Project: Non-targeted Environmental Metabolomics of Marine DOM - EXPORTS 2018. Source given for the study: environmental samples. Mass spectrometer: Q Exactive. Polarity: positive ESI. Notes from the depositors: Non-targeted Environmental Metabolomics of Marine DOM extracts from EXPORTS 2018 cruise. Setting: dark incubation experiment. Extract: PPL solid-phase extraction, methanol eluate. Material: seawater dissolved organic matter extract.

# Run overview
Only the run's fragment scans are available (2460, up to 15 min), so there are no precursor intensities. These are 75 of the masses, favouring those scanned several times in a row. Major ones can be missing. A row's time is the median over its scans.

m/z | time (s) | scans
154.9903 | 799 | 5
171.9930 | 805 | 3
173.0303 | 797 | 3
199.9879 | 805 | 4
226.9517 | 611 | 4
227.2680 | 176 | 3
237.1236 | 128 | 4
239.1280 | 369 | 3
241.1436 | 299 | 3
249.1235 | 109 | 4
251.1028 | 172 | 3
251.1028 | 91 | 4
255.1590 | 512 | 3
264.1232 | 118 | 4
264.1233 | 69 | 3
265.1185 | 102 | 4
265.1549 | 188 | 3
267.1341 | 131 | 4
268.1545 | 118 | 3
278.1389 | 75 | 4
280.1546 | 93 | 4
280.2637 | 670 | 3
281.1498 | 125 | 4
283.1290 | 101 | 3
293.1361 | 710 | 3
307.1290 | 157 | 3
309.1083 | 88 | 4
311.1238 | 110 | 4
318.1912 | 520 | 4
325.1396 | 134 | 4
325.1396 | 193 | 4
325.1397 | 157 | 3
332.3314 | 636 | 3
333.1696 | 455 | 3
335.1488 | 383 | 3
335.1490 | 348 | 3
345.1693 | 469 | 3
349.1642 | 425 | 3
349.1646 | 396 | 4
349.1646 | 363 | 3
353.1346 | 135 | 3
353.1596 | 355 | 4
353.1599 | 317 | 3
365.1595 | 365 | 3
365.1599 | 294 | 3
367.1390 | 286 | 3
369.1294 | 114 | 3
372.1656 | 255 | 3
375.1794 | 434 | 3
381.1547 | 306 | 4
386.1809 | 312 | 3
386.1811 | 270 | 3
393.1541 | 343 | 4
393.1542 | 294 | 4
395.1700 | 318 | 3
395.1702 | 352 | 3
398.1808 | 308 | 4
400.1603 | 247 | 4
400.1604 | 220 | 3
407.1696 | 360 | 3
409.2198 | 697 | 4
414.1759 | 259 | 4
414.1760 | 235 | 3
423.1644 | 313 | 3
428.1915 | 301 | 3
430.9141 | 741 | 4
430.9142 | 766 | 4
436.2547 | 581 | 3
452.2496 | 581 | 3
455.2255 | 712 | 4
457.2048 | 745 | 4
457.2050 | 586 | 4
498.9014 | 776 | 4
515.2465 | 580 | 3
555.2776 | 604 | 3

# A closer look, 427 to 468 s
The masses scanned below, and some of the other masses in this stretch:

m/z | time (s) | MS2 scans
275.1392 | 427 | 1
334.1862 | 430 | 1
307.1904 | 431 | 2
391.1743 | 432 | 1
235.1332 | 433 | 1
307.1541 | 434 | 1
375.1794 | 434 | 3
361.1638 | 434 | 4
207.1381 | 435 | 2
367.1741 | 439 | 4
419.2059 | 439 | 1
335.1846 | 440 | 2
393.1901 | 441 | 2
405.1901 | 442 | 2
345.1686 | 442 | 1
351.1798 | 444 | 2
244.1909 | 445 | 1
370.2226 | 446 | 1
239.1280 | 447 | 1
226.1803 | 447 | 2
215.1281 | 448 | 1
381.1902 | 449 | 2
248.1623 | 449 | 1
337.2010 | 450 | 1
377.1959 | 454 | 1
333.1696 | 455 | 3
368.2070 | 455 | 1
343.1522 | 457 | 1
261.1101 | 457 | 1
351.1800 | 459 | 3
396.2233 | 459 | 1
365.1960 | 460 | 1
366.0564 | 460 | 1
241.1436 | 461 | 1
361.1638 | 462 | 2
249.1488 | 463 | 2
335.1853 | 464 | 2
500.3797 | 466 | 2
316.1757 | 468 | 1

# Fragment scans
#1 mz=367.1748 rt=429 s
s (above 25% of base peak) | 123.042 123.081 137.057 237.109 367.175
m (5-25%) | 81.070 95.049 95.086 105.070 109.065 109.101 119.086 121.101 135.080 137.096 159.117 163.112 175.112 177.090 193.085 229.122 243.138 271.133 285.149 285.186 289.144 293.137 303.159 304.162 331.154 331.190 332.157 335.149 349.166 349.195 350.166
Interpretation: Composition C19H27O7+; not identified further. A better scan would help confirm this. Confidence 0.97.

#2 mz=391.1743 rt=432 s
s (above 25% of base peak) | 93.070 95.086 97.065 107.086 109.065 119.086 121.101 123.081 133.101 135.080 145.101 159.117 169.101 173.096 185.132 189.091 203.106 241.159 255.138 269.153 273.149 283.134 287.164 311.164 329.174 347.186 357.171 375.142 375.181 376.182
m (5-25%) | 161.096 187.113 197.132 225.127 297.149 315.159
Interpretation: Composition C21H27O7+; not identified further. Confidence 0.96.

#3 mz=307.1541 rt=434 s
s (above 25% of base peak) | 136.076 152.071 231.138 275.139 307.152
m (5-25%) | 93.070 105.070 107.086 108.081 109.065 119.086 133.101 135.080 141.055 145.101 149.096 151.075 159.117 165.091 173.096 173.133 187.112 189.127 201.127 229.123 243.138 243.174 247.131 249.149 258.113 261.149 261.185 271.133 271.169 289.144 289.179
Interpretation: Likely formula C17H22O5 ([M+H]+, ion C17H23O5+).

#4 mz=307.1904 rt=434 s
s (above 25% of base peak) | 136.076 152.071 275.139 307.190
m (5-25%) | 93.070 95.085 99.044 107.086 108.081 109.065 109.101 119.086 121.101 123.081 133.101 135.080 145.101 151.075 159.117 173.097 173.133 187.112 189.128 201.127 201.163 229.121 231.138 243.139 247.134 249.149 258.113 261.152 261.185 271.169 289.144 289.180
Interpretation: Composition C18H27O4+; not identified further.

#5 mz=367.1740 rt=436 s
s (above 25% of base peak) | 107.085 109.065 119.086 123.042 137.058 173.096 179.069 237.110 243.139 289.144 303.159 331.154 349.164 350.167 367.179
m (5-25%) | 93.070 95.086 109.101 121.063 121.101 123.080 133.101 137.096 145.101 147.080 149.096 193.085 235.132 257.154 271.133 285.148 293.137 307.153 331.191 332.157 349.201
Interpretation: Precursor loses H2O to 349.164, 2 H2O to 331.154, C2H4O2 to 307.153, C5H8O4 to 235.132. Small ions: 133.101 C10H13+, 121.101 C9H13+, 119.086 C9H11+, 109.065 C7H9O+, 107.085 C8H11+.

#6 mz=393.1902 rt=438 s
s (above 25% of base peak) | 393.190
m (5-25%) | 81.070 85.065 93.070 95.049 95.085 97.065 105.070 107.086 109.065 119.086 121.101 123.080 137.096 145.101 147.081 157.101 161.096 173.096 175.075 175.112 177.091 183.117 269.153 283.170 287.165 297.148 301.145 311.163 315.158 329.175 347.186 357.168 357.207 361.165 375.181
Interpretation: Likely formula C21H28O7 ([M+H]+, ion C21H29O7+). Confidence 0.76.
Possible structures for C21H28O7 [M+H]+ (probability): Picrasin G, COC1=C(C)C2(O)CC(=O)OC3CC4C(C)CC(O)C(=O)C4(C)C(C1=O)C32C 0.13; COC1=C(C)C2CC(=O)OC3C(O)C4C(C)CC(O)C(=O)C4(C)C(C1=O)C23C 0.11; Nothospondin, COC1=C(C)C2CC(=O)OC3CC4C(C)C(O)C(O)C(=O)C4(C)C(C1=O)C32C 0.11; something else 0.65

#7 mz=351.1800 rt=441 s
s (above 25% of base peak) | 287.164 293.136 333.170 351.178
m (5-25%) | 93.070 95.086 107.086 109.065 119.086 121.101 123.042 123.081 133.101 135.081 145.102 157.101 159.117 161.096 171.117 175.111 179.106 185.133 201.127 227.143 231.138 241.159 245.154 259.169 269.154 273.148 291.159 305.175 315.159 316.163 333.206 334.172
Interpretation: Precursor loses H2O to 333.170, 2 H2O to 315.159, CH2O2 to 305.175, CH2O2 + H2O to 287.164. Small ions: 159.117 C12H15+, 145.102 C11H13+, 133.101 C10H13+, 109.065 C7H9O+, 95.086 C7H11+.

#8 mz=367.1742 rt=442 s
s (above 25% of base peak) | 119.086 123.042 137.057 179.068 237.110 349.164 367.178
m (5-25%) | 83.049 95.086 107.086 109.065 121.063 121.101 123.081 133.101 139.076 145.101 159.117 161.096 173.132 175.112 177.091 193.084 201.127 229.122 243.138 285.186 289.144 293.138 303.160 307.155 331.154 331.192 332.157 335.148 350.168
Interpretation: Precursor loses H2O to 349.164, CH4O to 335.148, 2 H2O to 331.154. Small ions: 173.132 C13H17+, 121.101 C9H13+, 119.086 C9H11+, 109.065 C7H9O+, 107.086 C8H11+.

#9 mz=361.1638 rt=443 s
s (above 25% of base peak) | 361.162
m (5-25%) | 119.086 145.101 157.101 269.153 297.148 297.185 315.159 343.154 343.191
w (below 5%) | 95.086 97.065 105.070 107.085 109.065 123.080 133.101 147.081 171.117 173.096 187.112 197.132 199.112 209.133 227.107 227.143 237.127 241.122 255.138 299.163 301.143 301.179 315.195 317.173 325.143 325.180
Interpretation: Precursor loses H2O to 343.154, 2 H2O to 325.143, CH2O2 to 315.159, CH2O2 + H2O to 297.148. Small ions: 157.101 C12H13+, 145.101 C11H13+, 119.086 C9H11+, 107.085 C8H11+, 95.086 C7H11+.

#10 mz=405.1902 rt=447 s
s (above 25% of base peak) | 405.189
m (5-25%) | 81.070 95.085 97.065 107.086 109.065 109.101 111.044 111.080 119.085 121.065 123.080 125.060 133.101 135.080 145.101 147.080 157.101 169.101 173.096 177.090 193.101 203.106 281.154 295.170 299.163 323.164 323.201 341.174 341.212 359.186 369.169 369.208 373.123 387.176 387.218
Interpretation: Best ion formula, uncertain: C22H29O7+. Confidence 0.69.

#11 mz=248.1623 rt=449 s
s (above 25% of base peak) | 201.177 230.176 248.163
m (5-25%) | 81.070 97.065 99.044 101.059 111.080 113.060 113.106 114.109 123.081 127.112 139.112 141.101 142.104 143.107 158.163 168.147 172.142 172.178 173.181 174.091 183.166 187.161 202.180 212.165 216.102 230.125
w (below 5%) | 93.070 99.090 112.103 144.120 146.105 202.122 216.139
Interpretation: Composition C13H23NNaO2+; not identified further. This ion alone may not settle the call.

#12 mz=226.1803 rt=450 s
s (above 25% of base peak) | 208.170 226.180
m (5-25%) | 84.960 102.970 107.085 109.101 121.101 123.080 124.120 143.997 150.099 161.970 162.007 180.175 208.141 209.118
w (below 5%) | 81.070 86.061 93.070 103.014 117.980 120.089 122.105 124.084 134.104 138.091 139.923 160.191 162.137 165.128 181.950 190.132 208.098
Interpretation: Composition C13H24NO2+; not identified further.

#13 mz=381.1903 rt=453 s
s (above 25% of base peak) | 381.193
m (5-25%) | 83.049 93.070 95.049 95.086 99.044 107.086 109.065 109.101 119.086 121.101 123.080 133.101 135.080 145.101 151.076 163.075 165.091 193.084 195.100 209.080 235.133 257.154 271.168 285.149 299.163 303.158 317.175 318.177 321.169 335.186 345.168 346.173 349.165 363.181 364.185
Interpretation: Best ion formula, uncertain: C20H29O7+. Confidence 0.75.

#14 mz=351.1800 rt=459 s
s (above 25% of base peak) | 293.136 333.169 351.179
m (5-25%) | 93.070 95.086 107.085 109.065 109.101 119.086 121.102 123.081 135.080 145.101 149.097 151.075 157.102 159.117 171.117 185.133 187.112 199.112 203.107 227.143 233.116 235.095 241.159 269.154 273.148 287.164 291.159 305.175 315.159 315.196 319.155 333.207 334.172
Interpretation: Likely formula C19H26O6 ([M+H]+, ion C19H27O6+). Confidence 0.83.

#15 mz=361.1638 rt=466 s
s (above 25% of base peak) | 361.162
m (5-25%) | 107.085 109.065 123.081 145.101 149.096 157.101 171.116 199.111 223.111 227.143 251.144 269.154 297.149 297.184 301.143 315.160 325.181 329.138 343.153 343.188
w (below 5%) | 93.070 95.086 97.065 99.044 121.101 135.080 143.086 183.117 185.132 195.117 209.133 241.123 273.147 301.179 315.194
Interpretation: Precursor loses H2O to 343.153, CH4O to 329.138, CH2O2 + H2O to 297.149, C6H10O5 to 199.111. Small ions: 171.116 C13H15+, 149.096 C10H13O+, 145.101 C11H13+, 109.065 C7H9O+, 107.085 C8H11+.

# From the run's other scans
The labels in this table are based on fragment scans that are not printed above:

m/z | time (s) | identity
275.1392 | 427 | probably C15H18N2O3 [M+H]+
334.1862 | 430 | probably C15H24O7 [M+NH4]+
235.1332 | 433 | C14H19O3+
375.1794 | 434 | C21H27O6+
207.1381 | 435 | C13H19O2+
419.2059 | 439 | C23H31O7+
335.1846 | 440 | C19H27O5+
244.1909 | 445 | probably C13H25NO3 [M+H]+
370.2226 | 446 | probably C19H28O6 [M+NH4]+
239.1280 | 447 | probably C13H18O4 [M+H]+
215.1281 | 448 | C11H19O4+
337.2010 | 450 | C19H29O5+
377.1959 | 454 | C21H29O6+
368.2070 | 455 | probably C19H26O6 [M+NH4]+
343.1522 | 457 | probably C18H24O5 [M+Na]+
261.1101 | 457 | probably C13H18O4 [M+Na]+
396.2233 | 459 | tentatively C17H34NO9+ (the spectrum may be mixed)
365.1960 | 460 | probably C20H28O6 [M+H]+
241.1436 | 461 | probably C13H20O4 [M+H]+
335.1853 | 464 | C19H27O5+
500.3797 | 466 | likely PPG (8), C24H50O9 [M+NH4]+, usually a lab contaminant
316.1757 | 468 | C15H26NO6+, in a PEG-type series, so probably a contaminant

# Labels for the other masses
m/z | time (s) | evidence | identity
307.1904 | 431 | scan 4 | probably C18H27O4+
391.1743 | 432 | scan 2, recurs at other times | C21H27O7+ (perhaps background, or a peak's tail)
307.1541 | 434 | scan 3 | probably C17H22O5 [M+H]+
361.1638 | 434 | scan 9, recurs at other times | unknown (perhaps background, or a peak's tail)
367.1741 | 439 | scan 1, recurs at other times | probably C19H27O7+ (perhaps background, or a peak's tail)
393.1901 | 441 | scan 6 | probably C21H28O7 [M+H]+
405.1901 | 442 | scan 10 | tentatively C22H29O7+
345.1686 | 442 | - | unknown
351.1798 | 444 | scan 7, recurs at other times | unknown (perhaps background, or a peak's tail)
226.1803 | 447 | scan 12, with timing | probably [M+H-H2O]+ of the molecule that gives 244.1909 (C13H25NO3)
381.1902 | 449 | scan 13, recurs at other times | tentatively C20H29O7+ (perhaps background, or a peak's tail)
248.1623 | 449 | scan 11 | probably C13H23NNaO2+
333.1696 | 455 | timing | probably [M+H-H2O]+ of the molecule that gives 368.2070 (C19H26O6)
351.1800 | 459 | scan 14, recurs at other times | probably C19H26O6 [M+H]+ (perhaps background, or a peak's tail)
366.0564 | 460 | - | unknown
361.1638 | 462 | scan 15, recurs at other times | unknown (perhaps background, or a peak's tail)
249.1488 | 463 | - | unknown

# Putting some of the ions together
- At 445 s, 2 masses probably come from one molecule, C13H25NO3: 244.1909 [M+H]+ and 226.1803 [M+H-H2O]+.
- At 455 s, 2 masses probably come from one molecule, C19H26O6: 368.2070 [M+NH4]+ and 333.1696 [M+H-H2O]+.